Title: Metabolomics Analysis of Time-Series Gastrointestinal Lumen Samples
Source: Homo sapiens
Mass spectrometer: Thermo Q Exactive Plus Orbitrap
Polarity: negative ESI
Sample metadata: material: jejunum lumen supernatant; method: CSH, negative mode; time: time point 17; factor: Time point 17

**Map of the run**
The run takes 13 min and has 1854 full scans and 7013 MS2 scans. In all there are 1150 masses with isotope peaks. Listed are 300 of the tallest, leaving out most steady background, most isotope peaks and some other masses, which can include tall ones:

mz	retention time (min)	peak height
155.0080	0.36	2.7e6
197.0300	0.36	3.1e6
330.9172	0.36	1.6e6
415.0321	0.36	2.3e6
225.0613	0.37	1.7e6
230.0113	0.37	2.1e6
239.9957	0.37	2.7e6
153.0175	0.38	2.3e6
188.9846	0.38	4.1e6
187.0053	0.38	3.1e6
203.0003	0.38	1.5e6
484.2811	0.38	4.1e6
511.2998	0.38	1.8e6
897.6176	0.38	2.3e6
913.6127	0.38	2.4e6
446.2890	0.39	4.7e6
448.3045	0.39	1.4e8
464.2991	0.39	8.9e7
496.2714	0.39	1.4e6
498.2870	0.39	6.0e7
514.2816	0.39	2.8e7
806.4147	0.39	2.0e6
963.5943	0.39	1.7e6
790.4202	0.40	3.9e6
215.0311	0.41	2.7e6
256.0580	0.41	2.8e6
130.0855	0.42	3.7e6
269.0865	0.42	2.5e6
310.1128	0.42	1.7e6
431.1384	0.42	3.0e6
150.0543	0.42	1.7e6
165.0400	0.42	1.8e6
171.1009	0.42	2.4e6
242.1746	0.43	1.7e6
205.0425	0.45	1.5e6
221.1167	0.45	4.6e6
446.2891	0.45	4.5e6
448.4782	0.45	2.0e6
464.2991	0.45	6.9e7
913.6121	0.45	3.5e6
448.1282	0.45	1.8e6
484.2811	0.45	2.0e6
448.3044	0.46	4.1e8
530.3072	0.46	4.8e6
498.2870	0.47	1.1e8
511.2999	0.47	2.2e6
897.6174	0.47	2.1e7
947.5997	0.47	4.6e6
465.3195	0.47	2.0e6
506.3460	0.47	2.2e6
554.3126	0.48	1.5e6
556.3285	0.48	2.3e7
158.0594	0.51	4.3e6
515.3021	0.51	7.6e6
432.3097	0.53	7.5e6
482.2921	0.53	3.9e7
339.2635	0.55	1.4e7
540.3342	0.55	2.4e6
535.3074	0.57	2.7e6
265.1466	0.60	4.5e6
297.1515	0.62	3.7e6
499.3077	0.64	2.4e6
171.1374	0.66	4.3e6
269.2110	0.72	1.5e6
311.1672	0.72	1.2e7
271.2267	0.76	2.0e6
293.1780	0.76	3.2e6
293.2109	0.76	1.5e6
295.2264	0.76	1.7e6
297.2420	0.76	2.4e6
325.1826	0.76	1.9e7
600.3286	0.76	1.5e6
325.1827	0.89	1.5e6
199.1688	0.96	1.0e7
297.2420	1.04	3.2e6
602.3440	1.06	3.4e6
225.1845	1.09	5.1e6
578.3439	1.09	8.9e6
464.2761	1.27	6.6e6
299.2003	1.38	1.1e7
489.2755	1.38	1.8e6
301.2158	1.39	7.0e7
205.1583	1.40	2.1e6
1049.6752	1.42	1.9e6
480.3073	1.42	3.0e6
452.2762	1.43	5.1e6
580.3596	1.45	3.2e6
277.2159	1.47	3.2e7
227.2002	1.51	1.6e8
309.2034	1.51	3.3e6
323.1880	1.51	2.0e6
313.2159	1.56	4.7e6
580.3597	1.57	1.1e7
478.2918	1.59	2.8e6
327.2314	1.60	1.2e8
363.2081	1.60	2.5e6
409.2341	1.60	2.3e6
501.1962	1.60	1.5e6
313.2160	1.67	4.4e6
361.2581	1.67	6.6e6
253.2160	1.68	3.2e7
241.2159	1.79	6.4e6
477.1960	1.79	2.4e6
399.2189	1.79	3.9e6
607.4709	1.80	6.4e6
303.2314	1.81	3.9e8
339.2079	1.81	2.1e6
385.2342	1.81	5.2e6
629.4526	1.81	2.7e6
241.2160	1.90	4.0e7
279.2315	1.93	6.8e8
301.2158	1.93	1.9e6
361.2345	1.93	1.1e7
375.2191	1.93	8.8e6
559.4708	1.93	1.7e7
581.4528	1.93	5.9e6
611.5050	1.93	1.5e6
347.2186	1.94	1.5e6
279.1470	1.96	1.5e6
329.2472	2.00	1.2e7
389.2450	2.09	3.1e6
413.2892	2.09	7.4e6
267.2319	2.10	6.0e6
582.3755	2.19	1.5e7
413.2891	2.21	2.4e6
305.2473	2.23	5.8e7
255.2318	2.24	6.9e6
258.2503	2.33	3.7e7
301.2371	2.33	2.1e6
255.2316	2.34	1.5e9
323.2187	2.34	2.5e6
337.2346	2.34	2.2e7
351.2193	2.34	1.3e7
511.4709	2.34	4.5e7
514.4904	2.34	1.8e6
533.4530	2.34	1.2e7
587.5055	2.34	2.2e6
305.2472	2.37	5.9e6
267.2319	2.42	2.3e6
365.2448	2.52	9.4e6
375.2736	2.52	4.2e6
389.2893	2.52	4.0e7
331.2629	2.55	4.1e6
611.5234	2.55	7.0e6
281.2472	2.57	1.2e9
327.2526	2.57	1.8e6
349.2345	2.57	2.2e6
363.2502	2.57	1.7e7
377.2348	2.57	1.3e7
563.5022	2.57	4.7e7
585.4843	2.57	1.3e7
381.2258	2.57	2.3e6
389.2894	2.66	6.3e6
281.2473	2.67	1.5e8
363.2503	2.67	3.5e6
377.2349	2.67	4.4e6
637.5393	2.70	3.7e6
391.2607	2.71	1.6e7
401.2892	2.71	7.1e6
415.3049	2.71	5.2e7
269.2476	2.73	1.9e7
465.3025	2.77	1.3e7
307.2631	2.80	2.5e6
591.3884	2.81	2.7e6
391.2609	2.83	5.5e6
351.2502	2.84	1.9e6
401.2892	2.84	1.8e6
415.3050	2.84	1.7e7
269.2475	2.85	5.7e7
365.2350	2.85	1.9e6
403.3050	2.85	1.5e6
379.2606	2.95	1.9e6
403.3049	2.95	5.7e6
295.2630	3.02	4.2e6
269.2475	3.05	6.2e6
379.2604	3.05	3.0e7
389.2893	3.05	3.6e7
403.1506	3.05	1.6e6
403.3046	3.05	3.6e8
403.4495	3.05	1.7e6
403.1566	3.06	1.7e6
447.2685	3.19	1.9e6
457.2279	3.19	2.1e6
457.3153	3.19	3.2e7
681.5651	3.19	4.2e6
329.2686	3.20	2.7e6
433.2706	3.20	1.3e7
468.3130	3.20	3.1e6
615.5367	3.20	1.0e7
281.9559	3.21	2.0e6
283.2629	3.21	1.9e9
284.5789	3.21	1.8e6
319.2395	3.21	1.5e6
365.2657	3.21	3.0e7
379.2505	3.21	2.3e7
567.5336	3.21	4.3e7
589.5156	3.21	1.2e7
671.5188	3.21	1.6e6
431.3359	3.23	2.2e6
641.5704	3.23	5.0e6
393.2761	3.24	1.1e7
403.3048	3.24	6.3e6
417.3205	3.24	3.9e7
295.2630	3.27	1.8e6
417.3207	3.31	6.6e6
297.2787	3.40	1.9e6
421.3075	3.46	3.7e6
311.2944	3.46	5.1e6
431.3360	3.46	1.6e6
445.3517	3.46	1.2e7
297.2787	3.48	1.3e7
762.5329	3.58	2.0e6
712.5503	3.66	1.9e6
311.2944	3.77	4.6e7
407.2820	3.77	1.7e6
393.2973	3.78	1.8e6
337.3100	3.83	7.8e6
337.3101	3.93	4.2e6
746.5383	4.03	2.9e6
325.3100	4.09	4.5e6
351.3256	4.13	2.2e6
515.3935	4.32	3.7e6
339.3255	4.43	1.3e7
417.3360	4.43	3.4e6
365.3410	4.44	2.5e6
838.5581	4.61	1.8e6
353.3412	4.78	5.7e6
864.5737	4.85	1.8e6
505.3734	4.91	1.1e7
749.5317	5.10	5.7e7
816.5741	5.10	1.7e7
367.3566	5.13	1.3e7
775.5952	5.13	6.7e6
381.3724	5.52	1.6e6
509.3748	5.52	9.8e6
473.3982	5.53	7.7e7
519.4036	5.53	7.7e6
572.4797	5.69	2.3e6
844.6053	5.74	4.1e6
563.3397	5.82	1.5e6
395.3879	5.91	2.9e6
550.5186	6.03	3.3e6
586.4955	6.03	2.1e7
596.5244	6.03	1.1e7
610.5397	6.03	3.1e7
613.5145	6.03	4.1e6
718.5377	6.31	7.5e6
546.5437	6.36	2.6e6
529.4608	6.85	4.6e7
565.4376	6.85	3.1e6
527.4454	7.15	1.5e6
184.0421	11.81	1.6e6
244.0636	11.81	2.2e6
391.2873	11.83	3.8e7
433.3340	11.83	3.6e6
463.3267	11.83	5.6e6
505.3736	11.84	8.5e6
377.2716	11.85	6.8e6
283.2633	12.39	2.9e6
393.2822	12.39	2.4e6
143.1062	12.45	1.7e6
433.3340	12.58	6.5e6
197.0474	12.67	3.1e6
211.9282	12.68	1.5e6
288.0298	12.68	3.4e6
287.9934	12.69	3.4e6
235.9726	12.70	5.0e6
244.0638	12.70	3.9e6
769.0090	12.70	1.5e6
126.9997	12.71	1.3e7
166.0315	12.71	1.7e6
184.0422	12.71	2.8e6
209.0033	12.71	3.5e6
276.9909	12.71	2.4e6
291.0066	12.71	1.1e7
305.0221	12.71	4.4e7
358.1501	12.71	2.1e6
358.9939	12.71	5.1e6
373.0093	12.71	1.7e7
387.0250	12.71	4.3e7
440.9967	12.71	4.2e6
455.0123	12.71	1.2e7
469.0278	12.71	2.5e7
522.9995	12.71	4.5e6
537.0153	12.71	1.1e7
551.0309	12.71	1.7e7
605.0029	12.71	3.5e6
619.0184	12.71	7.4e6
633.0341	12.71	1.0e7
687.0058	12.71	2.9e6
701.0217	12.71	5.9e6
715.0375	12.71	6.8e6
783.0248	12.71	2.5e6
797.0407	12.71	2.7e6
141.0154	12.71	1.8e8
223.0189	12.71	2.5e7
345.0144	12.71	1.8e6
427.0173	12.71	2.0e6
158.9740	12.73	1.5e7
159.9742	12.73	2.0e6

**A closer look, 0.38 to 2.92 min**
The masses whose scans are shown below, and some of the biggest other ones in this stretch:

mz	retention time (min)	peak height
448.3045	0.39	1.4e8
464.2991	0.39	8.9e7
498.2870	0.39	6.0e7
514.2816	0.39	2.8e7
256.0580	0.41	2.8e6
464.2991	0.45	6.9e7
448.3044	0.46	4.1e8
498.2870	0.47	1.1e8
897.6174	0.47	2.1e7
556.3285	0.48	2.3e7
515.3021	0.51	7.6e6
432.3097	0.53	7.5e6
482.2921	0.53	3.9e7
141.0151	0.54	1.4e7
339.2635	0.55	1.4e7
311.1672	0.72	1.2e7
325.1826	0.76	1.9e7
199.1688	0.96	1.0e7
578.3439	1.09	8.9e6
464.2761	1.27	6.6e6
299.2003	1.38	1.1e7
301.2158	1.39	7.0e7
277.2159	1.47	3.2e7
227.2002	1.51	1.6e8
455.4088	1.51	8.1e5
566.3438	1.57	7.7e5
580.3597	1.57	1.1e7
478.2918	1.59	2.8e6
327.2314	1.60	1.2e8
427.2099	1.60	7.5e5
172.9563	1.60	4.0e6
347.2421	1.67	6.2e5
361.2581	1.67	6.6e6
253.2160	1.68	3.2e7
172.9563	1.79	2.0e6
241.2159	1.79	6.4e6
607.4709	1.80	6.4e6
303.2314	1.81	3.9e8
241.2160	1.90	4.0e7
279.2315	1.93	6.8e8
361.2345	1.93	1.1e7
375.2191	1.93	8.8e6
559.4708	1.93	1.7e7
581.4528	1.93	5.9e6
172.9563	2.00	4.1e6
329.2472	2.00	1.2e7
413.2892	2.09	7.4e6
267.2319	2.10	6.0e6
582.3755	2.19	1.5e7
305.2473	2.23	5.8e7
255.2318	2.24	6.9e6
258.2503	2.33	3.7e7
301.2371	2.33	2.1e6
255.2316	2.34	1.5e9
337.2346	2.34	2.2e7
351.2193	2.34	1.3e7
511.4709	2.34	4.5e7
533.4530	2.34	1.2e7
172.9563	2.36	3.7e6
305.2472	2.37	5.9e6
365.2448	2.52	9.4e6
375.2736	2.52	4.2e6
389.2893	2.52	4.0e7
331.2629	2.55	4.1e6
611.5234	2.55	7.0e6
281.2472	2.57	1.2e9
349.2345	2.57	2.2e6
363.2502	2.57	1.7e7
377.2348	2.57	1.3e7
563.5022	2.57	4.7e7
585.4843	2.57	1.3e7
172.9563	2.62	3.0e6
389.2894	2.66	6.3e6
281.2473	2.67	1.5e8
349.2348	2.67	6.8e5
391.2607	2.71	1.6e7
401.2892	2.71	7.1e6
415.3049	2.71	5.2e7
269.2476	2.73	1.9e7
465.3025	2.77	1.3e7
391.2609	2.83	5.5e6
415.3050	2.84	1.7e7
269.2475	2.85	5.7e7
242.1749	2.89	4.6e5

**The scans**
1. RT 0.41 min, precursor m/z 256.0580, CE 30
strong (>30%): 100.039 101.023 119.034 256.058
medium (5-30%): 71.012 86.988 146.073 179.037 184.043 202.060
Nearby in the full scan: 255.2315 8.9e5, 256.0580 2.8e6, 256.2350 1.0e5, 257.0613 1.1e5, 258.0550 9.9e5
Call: Tentative composition C8H15ClNO6-.

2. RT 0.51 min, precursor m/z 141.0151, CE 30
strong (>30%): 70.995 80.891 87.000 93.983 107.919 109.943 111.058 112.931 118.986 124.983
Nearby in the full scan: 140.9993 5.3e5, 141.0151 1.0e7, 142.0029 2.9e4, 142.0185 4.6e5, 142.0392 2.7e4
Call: Reads as inorganic or metal-containing ion.

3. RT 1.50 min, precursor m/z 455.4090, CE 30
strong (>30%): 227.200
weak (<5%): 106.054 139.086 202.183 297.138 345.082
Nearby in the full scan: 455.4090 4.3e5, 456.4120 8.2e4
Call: The ion is C28H55O4-.

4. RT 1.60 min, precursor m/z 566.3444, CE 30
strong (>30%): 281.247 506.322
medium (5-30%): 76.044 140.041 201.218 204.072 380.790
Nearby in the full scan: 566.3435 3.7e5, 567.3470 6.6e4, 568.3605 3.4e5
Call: Peaks explained: 506.322 C25H49NO7P-, 281.247 C18H33O2-. Fragments are those of a lysophosphatidylcholine. Mass fits LPC 18:1, C26H52NO7P, as [M+HCOO]-.

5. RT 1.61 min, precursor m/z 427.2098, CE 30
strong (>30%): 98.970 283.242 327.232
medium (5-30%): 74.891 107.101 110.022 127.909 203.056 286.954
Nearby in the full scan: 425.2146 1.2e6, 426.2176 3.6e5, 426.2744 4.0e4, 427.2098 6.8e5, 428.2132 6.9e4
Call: Formula candidates: C26H32FO2S-, score 0.23. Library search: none.

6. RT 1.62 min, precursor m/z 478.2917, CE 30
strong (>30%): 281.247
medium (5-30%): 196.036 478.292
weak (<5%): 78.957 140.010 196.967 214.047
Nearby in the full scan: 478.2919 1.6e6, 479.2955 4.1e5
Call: Peaks explained: 281.247 C18H33O2-, 196.036 C5H11NO5P-. Level 3: LPE 18:1 | C23H46NO7P | [M-H]-.

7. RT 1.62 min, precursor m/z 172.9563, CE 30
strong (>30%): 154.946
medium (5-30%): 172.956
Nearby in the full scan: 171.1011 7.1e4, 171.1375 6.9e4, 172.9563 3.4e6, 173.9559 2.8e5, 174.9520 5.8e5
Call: The ion is C7H3Cl2O-. May be an in-source fragment.

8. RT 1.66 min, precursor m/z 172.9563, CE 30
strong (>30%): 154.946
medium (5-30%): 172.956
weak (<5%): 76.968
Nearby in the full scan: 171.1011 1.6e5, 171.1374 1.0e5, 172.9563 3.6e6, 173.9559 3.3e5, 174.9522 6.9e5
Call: The ion is C7H3Cl2O-. May be an in-source fragment.

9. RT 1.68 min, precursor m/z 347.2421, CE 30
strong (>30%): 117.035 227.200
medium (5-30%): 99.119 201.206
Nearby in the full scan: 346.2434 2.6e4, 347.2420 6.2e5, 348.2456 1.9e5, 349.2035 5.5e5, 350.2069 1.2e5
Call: Fragment formulas: 227.200 C14H27O2-, 117.035 C8H5O-. Tentative composition C18H35O6-.

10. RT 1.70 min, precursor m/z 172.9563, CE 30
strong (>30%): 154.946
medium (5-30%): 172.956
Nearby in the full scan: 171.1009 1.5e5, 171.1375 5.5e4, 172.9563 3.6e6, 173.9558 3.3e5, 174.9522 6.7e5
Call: The ion is C7H3Cl2O-. May be an in-source fragment.

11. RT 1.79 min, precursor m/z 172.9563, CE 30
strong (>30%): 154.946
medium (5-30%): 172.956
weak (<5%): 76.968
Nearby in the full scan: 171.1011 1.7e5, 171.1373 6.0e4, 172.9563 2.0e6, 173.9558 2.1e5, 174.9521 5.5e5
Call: The ion is C7H3Cl2O-. May be an in-source fragment.

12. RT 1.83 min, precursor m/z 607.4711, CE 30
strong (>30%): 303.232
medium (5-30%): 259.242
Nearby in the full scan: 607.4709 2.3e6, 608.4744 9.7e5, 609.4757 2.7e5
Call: Peaks explained: 303.232 C20H31O2-, 259.242 C19H31-. The ion is C40H63O4-.

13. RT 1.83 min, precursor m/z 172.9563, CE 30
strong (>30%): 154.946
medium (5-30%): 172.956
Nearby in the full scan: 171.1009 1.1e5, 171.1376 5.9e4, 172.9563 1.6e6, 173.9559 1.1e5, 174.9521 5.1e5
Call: The ion is C7H3Cl2O-. May be an in-source fragment.

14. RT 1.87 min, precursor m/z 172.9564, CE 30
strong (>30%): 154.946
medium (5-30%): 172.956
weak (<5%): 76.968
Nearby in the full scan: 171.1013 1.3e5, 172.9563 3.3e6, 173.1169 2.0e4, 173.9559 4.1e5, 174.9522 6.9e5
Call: The ion is C7H3Cl2O-. May be an in-source fragment.

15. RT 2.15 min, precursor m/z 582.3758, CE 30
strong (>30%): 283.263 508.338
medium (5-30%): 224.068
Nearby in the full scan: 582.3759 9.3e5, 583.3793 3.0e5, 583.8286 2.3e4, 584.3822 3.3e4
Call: Losses: C3H6O2 (methyl acetate or propionic acid) to 508.338. Characteristic ions: 283.263 fatty acyl carboxylate 18:0. LPC 18:0, C26H54NO7P, [M+CH3COO]- (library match).

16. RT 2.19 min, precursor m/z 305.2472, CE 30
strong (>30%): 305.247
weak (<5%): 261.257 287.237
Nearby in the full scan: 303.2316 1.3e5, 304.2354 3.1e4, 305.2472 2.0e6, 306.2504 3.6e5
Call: The ion is C20H33O2-.

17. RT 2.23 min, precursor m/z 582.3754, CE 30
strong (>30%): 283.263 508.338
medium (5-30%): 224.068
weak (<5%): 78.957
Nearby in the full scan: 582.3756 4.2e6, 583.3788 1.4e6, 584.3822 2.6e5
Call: LPC 18:0, C26H54NO7P, [M+CH3COO]- (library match). Branching and the place of the chain on the backbone are not determined.

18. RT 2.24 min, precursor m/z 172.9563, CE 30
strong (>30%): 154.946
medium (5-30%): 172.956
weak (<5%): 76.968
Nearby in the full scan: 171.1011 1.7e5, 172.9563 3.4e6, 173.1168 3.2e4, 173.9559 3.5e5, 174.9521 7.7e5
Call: The ion is C7H3Cl2O-. May be an in-source fragment.

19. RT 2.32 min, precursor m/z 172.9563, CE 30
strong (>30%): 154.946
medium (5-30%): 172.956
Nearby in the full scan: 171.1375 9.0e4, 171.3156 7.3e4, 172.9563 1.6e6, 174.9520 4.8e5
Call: The ion is C7H3Cl2O-. May be an in-source fragment.

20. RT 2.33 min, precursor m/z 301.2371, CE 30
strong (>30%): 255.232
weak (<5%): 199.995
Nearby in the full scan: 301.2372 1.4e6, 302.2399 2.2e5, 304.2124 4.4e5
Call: The ion is C17H33O4-.

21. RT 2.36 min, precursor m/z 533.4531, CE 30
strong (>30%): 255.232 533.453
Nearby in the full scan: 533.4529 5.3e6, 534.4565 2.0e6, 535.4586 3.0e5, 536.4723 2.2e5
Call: Elutes with scan 20, and the two masses fit one molecule, C16H32O2, as [M+HCOO]- there and [2M+Na-2H]- here. That would make the ion C32H62NaO4-.

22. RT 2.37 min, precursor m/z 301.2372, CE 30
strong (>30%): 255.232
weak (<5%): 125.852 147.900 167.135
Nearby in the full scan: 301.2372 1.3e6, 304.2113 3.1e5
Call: The ion is C17H33O4-.

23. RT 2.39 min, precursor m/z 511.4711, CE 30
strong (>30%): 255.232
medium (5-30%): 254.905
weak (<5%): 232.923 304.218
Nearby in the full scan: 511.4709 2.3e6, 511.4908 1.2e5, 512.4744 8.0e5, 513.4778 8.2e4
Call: Elutes with scan 20, and together they fit one molecule, C16H32O2, as [M+HCOO]- there and [2M-H]- here. So this ion is probably C32H63O4-.

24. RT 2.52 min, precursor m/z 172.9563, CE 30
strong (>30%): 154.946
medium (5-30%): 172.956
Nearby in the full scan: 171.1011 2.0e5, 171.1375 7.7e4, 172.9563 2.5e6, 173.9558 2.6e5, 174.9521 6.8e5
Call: The ion is C7H3Cl2O-. May be an in-source fragment.

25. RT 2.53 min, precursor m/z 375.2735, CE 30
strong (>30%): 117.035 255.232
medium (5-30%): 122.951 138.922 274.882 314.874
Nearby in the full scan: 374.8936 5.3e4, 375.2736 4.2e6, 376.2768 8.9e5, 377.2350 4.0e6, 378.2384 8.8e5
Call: Tentative composition C20H39O6-. A better scan would help confirm this.

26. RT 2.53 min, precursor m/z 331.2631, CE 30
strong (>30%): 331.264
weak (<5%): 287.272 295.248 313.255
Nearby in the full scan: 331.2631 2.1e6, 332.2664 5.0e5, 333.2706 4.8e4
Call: Mass differences fit CO2 to 287.272. The ion is C22H35O2-.

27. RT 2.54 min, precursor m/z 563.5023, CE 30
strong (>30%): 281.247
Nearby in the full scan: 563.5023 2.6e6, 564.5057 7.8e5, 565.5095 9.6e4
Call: The ion is C36H67O4-. This ion alone may not settle the call.

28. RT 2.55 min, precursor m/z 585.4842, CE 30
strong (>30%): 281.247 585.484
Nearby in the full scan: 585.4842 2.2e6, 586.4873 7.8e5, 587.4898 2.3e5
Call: The ion is C36H66NaO4-. This ion alone may not settle the call.

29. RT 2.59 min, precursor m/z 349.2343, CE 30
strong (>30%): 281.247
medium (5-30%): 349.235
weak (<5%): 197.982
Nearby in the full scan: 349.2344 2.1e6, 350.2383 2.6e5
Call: The ion is C19H34NaO4-. This ion alone may not settle the call.

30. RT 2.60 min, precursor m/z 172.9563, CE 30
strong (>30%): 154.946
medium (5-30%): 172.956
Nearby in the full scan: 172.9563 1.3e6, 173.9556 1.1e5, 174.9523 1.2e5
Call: The ion is C7H3Cl2O-. May be an in-source fragment.

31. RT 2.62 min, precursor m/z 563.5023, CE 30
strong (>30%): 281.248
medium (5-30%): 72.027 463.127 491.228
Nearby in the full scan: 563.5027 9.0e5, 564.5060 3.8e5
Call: The ion is C36H67O4-.

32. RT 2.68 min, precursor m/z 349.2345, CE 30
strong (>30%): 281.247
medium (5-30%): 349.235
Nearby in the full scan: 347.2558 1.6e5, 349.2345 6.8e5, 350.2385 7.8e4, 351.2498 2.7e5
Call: The ion is C19H34NaO4-. This ion alone may not settle the call.

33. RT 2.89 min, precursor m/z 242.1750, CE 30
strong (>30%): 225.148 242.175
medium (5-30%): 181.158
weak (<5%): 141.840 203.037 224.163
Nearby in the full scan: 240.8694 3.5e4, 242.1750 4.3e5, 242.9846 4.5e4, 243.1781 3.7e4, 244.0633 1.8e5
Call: C13H24NO3-; most likely C13H25NO3 as [M-H]-. No structure assigned.
Possible structures for C13H25NO3 [M-H]- (probability):
  13-amino-13-oxotridecanoic acid, NC(=O)CCCCCCCCCCCC(=O)O (in silico) 0.17
  none of these 0.83

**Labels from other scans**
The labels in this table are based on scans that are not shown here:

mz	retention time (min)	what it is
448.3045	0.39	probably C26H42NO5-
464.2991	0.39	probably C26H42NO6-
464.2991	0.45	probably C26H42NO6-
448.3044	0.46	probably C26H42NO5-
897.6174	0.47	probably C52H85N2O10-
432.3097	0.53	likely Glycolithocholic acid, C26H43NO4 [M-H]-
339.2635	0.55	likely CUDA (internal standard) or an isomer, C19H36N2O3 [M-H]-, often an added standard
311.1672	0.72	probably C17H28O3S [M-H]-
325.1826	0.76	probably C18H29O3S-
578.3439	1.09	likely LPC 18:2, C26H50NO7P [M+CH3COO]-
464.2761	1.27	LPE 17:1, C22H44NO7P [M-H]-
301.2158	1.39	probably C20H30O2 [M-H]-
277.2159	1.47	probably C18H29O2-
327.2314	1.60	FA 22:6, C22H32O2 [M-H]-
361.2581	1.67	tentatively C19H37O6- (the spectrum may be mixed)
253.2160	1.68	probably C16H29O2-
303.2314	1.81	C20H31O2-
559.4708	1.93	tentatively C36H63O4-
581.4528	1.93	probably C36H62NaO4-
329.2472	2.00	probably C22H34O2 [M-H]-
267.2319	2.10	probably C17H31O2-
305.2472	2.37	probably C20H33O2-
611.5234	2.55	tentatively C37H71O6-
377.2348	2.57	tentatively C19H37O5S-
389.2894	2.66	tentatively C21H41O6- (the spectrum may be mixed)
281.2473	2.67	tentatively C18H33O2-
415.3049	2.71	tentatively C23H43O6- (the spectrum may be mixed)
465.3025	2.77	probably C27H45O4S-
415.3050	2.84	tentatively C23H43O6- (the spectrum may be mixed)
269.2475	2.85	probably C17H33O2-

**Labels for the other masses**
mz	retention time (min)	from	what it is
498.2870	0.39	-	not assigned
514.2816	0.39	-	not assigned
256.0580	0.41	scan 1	tentatively C8H15ClNO6-
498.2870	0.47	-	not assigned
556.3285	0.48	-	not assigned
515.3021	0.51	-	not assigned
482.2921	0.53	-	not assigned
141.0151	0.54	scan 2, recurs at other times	probably an inorganic or metal-containing ion (perhaps background, or a peak's tail)
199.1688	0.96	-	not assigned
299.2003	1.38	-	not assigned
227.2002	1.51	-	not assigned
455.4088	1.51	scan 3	C28H55O4-
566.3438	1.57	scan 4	LPC 18:1, C26H52NO7P [M+HCOO]-
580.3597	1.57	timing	probably [M+CH3COO]- of the molecule that gives 566.3438 (LPC 18:1)
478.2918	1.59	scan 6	LPE 18:1, C23H46NO7P [M-H]-
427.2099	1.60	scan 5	not assigned
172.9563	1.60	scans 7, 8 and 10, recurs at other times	probably C7H3Cl2O- (perhaps background, or a peak's tail)
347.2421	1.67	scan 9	tentatively C18H35O6-
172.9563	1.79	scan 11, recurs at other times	probably C7H3Cl2O- (perhaps background, or a peak's tail)
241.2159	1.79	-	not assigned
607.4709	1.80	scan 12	C40H63O4-
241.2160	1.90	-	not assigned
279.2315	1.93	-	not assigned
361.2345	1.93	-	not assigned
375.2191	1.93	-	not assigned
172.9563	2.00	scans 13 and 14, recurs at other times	probably C7H3Cl2O- (perhaps background, or a peak's tail)
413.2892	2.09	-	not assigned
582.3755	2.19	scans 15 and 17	putatively LPC 18:0, C26H54NO7P [M+CH3COO]-
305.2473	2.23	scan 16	C20H33O2-
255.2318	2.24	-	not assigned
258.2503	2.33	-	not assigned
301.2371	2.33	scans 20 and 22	C17H33O4-, which with 337.2346, 511.4709 and 533.4530 fits [M+HCOO]- of C16H32O2
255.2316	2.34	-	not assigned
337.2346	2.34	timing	probably [M-H+CH3COONa]- of the molecule that gives 301.2371 (C16H32O2)
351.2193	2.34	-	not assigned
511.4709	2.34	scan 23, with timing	probably [2M-H]- of the molecule that gives 301.2371 (C16H32O2)
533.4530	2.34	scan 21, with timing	probably [2M+Na-2H]- of the molecule that gives 301.2371 (C16H32O2)
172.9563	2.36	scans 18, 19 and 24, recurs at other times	probably C7H3Cl2O- (perhaps background, or a peak's tail)
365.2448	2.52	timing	probably [M+Cl]- of the molecule that gives 375.2736 (tentatively C19H38O4)
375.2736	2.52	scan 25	tentatively C20H39O6-, which with 389.2893 and 365.2448 fits [M+HCOO]- of C19H38O4
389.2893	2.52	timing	probably [M+CH3COO]- of the molecule that gives 375.2736 (tentatively C19H38O4)
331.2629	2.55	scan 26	probably C22H35O2-
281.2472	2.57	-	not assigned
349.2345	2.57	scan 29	probably C19H34NaO4-
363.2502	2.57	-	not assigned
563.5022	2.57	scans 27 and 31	probably C36H67O4-
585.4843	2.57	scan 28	probably C36H66NaO4-
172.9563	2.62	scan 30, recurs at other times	probably C7H3Cl2O- (perhaps background, or a peak's tail)
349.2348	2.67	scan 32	probably C19H34NaO4-
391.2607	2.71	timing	probably [M+Cl]- of the molecule that gives 415.3049 (tentatively C21H40O4)
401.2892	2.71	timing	probably [M+HCOO]- of the molecule that gives 415.3049 (tentatively C21H40O4)
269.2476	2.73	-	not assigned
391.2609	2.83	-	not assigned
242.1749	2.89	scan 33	probably C13H25NO3 [M-H]-

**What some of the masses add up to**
- At 1.57 min, 2 masses probably come from one molecule, LPC 18:1 (C26H52NO7P): 566.3438 [M+HCOO]- and 580.3597 [M+CH3COO]-.
- At 2.33 min, 4 masses probably come from one molecule, C16H32O2: 301.2371 [M+HCOO]-, 337.2346 [M-H+CH3COONa]-, 511.4709 [2M-H]- and 533.4530 [2M+Na-2H]-.
- At 2.52 min, 3 masses probably come from one molecule, C19H38O4: 375.2736 [M+HCOO]-, 389.2893 [M+CH3COO]- and 365.2448 [M+Cl]-.
- At 2.71 min, 3 masses probably come from one molecule, C21H40O4: 415.3049 [M+CH3COO]-, 401.2892 [M+HCOO]- and 391.2607 [M+Cl]-.